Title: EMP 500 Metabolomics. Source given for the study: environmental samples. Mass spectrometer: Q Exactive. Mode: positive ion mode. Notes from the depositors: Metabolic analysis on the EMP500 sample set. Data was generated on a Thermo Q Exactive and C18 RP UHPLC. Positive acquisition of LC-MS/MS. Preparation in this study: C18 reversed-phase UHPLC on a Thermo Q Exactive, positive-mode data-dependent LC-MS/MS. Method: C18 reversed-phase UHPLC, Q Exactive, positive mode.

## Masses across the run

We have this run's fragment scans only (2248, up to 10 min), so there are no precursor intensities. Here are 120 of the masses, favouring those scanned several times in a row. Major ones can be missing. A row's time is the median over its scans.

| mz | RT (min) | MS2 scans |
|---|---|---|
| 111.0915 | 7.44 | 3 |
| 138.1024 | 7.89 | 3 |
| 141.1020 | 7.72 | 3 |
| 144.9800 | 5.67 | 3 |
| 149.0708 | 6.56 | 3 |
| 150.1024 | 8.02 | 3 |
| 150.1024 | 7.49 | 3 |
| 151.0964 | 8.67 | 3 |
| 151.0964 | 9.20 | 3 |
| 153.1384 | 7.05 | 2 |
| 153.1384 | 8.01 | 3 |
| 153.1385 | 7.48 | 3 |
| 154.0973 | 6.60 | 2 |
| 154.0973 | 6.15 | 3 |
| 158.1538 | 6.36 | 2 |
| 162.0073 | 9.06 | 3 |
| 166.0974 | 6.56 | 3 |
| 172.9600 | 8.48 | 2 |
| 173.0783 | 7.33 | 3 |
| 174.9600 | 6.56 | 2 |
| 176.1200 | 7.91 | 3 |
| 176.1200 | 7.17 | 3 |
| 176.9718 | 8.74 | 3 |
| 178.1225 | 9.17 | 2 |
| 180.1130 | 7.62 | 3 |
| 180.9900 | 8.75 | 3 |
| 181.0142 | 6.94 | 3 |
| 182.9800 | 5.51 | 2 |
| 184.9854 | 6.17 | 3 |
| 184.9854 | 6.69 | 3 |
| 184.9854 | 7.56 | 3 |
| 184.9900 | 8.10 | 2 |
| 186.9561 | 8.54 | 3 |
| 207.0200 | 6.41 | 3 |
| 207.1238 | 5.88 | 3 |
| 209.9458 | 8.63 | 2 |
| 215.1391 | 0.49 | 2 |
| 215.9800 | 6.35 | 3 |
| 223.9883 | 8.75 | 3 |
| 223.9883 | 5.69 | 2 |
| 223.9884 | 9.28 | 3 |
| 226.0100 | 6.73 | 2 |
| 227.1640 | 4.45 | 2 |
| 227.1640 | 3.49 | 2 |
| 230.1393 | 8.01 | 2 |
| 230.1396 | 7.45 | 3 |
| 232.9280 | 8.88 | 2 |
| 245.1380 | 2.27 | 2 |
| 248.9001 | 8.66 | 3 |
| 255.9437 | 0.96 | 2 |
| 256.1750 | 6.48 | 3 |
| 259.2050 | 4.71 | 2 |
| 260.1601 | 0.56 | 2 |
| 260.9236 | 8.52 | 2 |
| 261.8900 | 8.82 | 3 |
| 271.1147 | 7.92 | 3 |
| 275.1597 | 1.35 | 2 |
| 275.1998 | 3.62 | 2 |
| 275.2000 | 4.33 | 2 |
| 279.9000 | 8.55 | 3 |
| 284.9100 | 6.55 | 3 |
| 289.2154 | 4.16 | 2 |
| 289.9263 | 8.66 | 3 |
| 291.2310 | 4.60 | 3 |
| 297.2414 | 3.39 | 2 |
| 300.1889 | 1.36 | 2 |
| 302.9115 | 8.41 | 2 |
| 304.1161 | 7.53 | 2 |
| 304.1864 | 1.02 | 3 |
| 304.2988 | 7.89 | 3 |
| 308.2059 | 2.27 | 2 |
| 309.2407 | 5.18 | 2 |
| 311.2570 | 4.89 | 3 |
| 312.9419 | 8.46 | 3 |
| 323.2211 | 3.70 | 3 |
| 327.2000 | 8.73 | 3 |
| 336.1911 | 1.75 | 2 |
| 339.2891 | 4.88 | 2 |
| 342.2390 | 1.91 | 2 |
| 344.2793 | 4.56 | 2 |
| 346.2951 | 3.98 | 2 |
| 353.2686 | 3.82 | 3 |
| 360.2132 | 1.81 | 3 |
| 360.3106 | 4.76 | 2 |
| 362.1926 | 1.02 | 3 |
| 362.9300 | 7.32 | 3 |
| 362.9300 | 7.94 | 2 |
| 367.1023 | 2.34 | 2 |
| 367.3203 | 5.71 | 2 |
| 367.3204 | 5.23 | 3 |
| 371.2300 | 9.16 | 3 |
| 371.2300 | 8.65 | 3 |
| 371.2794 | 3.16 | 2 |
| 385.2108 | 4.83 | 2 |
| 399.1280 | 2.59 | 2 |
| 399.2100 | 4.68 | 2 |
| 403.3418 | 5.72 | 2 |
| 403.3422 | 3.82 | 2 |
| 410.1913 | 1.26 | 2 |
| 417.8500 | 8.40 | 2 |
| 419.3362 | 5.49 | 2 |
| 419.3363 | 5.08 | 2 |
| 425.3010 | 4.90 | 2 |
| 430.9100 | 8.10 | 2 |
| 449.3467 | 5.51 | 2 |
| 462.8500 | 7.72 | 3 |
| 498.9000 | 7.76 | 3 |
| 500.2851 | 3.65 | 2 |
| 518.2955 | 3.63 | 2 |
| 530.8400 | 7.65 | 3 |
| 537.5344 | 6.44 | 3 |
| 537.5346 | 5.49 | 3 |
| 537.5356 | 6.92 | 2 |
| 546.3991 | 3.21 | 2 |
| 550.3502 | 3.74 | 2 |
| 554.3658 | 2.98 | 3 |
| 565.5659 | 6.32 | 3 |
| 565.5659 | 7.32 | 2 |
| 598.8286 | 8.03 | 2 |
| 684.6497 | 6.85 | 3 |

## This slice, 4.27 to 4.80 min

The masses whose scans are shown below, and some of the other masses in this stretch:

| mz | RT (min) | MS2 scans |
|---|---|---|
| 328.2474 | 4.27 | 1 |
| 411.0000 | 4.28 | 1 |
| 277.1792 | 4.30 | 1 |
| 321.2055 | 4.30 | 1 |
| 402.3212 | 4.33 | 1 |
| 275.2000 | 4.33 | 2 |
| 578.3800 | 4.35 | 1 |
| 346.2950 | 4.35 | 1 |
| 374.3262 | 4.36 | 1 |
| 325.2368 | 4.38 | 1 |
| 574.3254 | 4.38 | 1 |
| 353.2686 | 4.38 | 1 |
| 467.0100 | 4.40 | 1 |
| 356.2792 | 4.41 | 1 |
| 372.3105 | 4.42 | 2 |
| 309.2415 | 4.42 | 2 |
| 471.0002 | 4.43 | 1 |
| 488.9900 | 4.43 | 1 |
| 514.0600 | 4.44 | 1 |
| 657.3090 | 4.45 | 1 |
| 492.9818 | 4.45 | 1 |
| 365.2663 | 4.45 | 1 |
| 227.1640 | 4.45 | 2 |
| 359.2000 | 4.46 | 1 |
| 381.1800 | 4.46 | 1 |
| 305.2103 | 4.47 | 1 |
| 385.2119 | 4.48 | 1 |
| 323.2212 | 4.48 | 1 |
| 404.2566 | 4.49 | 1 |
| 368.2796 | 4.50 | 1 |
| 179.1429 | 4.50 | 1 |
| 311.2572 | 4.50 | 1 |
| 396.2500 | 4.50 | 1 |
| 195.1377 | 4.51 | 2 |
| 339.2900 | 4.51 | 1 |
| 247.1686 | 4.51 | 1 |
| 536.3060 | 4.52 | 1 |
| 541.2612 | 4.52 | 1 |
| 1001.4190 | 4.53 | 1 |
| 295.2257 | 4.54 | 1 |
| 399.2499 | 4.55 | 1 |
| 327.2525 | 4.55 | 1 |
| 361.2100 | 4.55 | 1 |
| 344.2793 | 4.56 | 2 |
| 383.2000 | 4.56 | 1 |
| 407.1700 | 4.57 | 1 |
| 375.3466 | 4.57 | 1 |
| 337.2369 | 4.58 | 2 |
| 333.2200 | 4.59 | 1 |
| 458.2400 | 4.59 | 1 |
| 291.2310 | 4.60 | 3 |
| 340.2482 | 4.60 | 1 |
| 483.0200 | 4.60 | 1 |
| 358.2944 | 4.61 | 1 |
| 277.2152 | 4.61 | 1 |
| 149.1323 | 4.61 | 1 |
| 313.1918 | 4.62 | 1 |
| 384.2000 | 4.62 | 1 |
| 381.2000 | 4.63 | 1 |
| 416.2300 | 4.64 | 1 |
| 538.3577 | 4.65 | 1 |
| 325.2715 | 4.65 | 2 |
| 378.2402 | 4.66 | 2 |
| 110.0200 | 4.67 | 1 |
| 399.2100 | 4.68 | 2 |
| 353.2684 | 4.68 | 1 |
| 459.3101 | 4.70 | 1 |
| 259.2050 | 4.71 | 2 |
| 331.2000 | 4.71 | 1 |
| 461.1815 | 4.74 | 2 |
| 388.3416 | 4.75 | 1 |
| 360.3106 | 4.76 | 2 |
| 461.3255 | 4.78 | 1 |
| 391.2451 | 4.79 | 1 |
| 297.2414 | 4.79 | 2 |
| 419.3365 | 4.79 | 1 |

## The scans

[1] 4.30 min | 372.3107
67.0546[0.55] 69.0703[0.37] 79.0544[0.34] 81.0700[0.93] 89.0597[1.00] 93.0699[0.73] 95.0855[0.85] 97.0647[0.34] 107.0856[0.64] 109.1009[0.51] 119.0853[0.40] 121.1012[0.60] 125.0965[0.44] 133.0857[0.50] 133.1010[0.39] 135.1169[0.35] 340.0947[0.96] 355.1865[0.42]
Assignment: Ion C21H42NO4+, likely [M+NH4]+ of C21H38O4; structure open.

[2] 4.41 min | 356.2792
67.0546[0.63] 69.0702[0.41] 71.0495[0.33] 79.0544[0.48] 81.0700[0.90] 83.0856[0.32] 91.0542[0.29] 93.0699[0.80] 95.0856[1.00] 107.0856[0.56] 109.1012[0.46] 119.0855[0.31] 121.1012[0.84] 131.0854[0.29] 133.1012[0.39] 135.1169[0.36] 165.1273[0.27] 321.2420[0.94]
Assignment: Level 3: related to the [M+NH4]+ ion of 14-hydroxy-14-(hydroxymethyl)-5,9-dimethyltetracyclo[11.2.1.0,.0,]hexadecane-5-carboxylic acid, CC1(C(=O)O)CCCC2(C)C3CCC4CC3(CCC12)CC4(O)CO, with +H2 (+2.0157 Da). So [M+NH4]+ of C20H34O4. The link is tentative.

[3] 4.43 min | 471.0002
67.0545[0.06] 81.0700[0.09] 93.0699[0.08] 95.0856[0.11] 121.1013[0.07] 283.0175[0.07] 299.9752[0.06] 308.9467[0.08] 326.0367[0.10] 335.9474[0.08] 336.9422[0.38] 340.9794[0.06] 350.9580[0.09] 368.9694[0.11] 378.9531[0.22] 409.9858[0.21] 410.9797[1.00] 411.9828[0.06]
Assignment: Mass differences fit C2H4O2 to 410.9797. Low-mass fragments fit 121.1013 C9H13+, 95.0856 C7H11+, 93.0699 C7H9+, 81.0700 C6H9+, 67.0545 C5H7+.

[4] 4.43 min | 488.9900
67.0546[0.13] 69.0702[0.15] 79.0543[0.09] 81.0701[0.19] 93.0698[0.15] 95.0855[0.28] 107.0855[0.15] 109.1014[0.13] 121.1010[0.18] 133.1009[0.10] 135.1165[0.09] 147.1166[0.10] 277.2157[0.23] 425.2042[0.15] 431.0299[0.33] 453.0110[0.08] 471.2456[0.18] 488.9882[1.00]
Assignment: Low-mass fragments fit 121.1010 C9H13+, 95.0855 C7H11+, 93.0698 C7H9+, 81.0701 C6H9+, 69.0702 C5H9+.

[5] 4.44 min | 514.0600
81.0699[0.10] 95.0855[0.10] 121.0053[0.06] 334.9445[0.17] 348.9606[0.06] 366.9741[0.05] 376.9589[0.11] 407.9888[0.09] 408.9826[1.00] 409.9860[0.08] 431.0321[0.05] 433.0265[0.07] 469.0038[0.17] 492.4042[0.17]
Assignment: Mass differences fit C2H7N to 469.0038. Low-mass fragments fit 95.0855 C7H11+, 81.0699 C6H9+.

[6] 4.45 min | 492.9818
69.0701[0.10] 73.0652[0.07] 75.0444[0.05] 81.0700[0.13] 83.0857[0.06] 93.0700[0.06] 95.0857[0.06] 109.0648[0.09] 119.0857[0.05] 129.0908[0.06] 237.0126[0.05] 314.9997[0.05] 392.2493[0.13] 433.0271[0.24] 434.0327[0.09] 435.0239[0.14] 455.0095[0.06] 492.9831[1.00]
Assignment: Low-mass fragments fit 109.0648 C7H9O+, 93.0700 C7H9+, 81.0700 C6H9+, 73.0652 C4H9O+, 69.0701 C5H9+.

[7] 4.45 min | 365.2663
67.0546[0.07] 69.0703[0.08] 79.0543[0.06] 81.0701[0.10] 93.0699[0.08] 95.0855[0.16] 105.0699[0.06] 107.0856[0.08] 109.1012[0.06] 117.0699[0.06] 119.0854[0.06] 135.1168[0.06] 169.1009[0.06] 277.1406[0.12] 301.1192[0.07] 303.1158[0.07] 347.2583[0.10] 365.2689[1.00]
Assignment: Tentative composition C22H37O4+.

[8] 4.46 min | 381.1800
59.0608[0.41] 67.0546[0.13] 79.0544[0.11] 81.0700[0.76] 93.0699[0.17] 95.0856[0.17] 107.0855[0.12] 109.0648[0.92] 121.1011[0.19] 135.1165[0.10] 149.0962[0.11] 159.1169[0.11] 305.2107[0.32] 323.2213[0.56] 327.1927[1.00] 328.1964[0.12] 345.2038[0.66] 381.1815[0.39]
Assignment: Ion C19H31ClNaO4+, likely [M+Na]+ of C19H31ClO4; structure open.

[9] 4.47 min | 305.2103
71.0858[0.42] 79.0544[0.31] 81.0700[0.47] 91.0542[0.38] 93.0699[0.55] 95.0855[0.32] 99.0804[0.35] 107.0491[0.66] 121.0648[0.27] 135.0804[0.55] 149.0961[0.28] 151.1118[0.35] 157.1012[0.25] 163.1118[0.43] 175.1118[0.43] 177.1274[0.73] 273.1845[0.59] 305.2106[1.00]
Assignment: Assigned ions: 177.1274 C12H17O+, 107.0491 C7H7O+. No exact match. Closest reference: FA 18:3;O2 ([M+H-H2O]+ 293.2111), shifted by +12.0000 (+C). That gives C19H29O3+. The scaffold is a hypothesis.

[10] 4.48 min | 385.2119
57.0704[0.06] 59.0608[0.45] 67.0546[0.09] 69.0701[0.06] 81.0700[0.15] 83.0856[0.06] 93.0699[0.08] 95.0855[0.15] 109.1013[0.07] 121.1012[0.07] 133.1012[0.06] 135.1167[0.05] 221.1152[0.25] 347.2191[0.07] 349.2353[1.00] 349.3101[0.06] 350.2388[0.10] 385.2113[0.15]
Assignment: Mass differences fit HCl to 349.2353. Low-mass fragments fit 95.0855 C7H11+, 93.0699 C7H9+, 81.0700 C6H9+, 67.0546 C5H7+, 59.0608 C2H7N2+.

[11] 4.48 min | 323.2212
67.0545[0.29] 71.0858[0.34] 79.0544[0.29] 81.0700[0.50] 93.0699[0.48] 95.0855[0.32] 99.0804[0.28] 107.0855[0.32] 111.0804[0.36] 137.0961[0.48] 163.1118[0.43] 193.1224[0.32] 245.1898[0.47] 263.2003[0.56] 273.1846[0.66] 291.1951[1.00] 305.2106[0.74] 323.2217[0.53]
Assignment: The ion is C19H31O4+.

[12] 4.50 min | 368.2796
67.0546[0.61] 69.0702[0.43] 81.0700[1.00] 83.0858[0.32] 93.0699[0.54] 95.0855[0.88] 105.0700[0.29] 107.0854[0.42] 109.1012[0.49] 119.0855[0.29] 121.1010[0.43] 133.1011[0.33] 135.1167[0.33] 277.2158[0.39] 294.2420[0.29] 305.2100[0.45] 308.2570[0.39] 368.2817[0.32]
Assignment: The ion is C21H38NO4+.

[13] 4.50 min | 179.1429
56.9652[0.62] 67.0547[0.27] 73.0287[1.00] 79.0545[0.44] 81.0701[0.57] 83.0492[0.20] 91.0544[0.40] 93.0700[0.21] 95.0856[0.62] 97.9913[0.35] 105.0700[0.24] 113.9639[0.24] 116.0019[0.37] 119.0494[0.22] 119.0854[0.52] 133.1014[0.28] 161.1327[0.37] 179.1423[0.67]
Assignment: Mass differences fit H2O to 161.1327, C2H6O to 133.1014. The ion is C12H19O+.

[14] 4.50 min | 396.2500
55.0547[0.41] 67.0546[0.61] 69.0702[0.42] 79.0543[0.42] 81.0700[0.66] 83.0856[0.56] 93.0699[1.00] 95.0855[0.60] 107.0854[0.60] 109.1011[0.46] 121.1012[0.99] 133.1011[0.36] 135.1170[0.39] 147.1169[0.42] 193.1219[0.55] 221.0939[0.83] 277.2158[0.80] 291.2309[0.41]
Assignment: Low-mass fragments fit 121.1012 C9H13+, 107.0854 C8H11+, 93.0699 C7H9+, 81.0700 C6H9+, 67.0546 C5H7+. Tentative formulas, best first: C18H39NO6P+, score 0.37.

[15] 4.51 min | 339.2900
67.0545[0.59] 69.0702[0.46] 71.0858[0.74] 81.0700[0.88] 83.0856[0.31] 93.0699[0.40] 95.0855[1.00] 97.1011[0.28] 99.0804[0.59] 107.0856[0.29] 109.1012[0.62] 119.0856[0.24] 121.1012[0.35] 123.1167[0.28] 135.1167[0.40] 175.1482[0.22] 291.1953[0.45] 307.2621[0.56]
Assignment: The ion is C21H39O3+.

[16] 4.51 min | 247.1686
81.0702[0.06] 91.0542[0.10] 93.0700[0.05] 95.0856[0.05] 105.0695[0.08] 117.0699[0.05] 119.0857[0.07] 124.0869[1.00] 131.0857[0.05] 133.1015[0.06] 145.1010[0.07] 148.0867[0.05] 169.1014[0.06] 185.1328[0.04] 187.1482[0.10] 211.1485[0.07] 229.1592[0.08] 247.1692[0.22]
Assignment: Mass differences fit C2H4O2 to 187.1482. Assigned ions: 229.1592 C16H21O+, 187.1482 C14H19+, 91.0542 C7H7+. Tentative composition C16H23O2+.

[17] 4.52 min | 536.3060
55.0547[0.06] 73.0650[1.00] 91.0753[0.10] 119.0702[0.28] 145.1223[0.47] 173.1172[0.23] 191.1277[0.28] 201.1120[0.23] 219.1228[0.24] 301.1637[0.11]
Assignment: Tentative formulas, best first: C25H46NO11+, score 0.88. Top candidate: [M+NH4]+ of C25H42O11. Assuming C25H46NO11+: peaks explained: 219.1228 C10H19O5+, 191.1277 C9H19O4+, 173.1172 C9H17O3+, 145.1223 C8H17O2+, 119.0702 C5H11O3+, 73.0650 C4H9O+.

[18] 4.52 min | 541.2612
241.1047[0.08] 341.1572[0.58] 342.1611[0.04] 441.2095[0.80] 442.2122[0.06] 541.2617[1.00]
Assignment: Ion C25H42NaO11+, likely [M+Na]+ of C25H42O11; structure open. Class: Carboxylic acids and derivatives.
Ranked candidates for C25H42O11 [M+Na]+:
- CC(C)C(O)C(=O)OC(C(=O)OC(C(=O)OC(C(=O)OC(C(=O)O)C(C)C)C(C)C)C(C)C)C(C)C (in silico) 0.14
- something else 0.86

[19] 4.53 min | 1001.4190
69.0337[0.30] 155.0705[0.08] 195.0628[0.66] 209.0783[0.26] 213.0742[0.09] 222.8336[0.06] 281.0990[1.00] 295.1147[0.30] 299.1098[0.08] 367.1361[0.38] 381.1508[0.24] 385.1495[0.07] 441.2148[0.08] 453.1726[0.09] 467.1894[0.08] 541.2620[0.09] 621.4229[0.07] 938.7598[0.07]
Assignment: Peaks explained: 281.0990 C12H18NaO6+, 195.0628 C8H12NaO4+. Tentative composition C45H70NaO23+.

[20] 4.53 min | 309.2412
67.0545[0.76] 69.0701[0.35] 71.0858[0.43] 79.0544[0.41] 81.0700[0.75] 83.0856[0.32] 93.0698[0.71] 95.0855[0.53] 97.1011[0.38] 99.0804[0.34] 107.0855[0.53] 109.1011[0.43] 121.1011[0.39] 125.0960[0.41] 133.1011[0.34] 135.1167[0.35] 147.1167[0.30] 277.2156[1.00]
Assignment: The ion is C19H33O3+.

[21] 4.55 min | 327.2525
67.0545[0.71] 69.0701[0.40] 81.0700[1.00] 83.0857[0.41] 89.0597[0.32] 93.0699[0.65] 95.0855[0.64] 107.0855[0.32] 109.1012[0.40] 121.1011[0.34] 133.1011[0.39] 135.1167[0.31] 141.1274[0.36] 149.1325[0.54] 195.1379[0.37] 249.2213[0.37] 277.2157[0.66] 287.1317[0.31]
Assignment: Assigned product ions: 277.2157 C18H29O2+, 81.0700 C6H9+, 67.0545 C5H7+. Ion C19H35O4+, likely [M+H]+ of C19H34O4; structure open.
Ranked candidates for C19H34O4 [M+H]+:
- CCCCCC(=O)CCCC(=O)CCCCCCCC(=O)OC (in silico) 0.12
- something else 0.88

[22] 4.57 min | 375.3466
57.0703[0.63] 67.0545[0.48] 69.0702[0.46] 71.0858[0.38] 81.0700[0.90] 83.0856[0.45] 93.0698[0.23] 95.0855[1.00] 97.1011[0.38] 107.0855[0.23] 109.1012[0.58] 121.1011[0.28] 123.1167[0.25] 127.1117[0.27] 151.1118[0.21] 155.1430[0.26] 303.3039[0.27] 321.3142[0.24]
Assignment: Assigned ions: 109.1012 C8H13+, 95.0855 C7H11+, 81.0700 C6H9+, 57.0703 C4H9+. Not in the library, but it fragments like MG 18:0 offset by +16.0313 = +CH4. Likely C22H46O4, observed as [M+H]+. Treat the relationship as a lead only.

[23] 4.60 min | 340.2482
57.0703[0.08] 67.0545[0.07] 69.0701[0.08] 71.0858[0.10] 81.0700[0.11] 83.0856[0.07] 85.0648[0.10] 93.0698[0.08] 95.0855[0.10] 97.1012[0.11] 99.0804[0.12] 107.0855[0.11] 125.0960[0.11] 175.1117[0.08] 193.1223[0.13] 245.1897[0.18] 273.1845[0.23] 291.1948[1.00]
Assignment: The ion is C19H34NO4+.

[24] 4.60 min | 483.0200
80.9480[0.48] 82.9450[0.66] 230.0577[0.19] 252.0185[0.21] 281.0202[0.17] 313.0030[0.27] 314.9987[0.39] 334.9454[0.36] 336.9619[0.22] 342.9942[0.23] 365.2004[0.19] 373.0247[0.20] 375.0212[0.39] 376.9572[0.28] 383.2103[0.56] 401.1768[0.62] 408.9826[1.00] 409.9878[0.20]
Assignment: Mass differences fit C6H10O4 to 336.9619.

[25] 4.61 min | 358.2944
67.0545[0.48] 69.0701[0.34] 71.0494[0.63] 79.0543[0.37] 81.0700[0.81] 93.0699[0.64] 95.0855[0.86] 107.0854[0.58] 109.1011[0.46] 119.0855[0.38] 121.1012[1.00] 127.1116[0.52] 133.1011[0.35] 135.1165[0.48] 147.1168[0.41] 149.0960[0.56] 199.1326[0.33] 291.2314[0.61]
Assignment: Fragment formulas: 121.1012 C9H13+, 95.0855 C7H11+. Ion C20H40NO4+, likely [M+NH4]+ of C20H36O4; structure open.

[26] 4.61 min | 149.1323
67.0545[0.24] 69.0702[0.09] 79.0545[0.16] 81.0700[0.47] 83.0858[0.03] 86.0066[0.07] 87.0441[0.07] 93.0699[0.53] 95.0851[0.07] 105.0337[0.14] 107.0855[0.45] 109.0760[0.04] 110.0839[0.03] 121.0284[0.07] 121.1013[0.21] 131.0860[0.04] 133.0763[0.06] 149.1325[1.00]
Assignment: The ion is C11H17+.

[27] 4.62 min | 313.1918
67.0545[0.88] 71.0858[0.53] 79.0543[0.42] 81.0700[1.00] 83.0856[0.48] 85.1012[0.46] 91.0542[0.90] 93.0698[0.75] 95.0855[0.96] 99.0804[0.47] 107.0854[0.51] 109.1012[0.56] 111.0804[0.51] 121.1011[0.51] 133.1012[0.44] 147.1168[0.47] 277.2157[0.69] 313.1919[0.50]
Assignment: Mass differences fit HCl to 277.2157. Low-mass fragments fit 95.0855 C7H11+, 93.0698 C7H9+, 91.0542 C7H7+, 81.0700 C6H9+, 67.0545 C5H7+. Often a marker: 91.0542 (benzyl or tropylium); isomers are possible. Tentative formulas, best first: C17H30O3P+, score 0.12; C19H25N2O2+, score 0.12.

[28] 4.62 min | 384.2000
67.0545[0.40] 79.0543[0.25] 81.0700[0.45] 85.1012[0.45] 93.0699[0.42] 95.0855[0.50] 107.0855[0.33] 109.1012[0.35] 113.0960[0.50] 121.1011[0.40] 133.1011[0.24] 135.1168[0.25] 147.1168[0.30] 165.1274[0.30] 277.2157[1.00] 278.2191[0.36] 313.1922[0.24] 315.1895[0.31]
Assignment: Low-mass fragments fit 95.0855 C7H11+, 93.0699 C7H9+, 85.1012 C6H13+, 81.0700 C6H9+, 67.0545 C5H7+. Tentative formulas, best first: C19H30NO7+, score 0.27.

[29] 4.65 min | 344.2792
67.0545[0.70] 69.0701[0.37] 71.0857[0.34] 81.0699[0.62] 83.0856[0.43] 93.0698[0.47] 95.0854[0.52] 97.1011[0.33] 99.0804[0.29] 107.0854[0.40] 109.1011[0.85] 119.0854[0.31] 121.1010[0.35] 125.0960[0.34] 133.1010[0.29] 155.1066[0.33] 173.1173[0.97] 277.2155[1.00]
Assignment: Elutes with scan 21, and together they fit one molecule, C19H34O4, as [M+H]+ there and [M+NH4]+ here. That would make the ion C19H38NO4+.

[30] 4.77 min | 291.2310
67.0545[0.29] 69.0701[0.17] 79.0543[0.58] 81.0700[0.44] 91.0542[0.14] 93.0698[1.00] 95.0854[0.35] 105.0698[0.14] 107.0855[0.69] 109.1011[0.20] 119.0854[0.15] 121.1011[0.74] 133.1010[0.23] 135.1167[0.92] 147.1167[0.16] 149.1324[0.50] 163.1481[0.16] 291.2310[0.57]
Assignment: This mass peaks at the same time as that of scan 21, and the two masses fit one molecule, C19H34O4, as [M+H]+ there and [M+H-2H2O]+ here. That would make the ion C19H31O2+.

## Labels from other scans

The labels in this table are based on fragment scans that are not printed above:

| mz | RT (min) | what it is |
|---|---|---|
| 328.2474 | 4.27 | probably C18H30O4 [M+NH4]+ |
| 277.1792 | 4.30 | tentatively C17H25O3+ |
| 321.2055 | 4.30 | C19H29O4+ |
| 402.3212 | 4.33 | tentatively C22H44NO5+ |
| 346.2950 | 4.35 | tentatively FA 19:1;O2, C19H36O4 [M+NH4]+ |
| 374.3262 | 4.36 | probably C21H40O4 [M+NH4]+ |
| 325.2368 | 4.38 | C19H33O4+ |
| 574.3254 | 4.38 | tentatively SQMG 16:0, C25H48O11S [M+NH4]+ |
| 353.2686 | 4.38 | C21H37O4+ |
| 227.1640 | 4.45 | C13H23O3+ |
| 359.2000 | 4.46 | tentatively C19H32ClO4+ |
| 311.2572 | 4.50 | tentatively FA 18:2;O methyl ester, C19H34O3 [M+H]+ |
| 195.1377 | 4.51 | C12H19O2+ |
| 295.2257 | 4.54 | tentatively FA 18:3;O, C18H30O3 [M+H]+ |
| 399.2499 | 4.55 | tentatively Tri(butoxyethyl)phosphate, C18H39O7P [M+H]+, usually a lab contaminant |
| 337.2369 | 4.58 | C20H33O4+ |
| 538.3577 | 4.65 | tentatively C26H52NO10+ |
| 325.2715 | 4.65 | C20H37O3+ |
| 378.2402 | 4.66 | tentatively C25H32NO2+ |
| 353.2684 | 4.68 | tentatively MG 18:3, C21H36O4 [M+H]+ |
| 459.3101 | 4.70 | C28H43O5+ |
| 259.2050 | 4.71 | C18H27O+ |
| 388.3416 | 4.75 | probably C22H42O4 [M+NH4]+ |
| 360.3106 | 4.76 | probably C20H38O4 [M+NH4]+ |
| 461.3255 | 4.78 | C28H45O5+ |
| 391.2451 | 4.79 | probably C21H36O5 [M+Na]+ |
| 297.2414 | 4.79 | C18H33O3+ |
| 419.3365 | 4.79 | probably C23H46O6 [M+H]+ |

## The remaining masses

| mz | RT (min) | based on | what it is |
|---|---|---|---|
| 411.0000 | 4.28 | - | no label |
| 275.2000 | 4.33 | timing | probably [M+H-2H2O]+ of the molecule that gives 328.2474 (C18H30O4) |
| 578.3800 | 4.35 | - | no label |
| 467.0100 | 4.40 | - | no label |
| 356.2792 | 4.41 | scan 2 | probably C20H34O4 [M+NH4]+ |
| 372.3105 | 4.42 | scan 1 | probably C21H38O4 [M+NH4]+ |
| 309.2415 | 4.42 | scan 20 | C19H33O3+ |
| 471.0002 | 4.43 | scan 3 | no label |
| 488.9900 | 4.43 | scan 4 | no label |
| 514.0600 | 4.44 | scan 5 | no label |
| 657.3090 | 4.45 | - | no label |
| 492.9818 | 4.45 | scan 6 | no label |
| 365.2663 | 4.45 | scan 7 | tentatively C22H37O4+ |
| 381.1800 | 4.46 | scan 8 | probably C19H31ClO4 [M+Na]+ |
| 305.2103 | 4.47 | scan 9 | C19H29O3+ |
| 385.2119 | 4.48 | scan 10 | no label |
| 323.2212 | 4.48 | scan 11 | C19H31O4+ |
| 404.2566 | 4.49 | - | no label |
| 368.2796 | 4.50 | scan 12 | C21H38NO4+ |
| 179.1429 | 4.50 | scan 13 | C12H19O+ |
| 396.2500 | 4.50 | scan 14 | no label |
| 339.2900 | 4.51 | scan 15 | C21H39O3+ |
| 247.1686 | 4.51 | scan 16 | tentatively C16H23O2+ |
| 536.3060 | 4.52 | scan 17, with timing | probably [M+NH4]+ of the molecule that gives 541.2612 (C25H42O11) |
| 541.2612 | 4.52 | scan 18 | probably C25H42O11 [M+Na]+ |
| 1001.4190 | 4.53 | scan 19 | tentatively C45H70NaO23+ |
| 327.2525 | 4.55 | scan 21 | probably C19H34O4 [M+H]+ |
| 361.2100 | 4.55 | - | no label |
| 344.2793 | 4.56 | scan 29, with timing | probably [M+NH4]+ of the molecule that gives 327.2525 (C19H34O4) |
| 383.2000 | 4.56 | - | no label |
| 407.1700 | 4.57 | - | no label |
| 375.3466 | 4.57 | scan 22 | probably C22H46O4 [M+H]+ |
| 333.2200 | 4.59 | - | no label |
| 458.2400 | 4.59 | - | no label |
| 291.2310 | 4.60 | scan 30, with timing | probably [M+H-2H2O]+ of the molecule that gives 327.2525 (C19H34O4) |
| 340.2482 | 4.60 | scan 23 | C19H34NO4+ |
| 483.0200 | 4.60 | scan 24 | no label |
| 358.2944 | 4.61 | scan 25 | probably C20H36O4 [M+NH4]+ |
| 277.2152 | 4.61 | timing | probably [M+H-H2O]+ of the molecule that gives 295.2257 (tentatively FA 18:3;O) |
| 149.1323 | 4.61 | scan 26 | C11H17+ |
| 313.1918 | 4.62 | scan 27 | no label |
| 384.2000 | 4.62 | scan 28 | no label |
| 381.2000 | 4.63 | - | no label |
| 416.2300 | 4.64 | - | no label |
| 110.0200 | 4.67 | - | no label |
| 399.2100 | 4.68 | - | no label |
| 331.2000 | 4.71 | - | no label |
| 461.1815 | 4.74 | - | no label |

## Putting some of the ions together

- At 4.27 min, 2 masses probably come from one molecule, C18H30O4: 328.2474 [M+NH4]+ and 275.2000 [M+H-2H2O]+.
- At 4.52 min, 2 masses probably come from one molecule, C25H42O11: 541.2612 [M+Na]+ and 536.3060 [M+NH4]+.
- At 4.54 min, 2 masses probably come from one molecule, tentatively FA 18:3;O (C18H30O3): 295.2257 [M+H]+ and 277.2152 [M+H-H2O]+.
- At 4.55 min, 3 masses probably come from one molecule, C19H34O4: 327.2525 [M+H]+, 344.2793 [M+NH4]+ and 291.2310 [M+H-2H2O]+.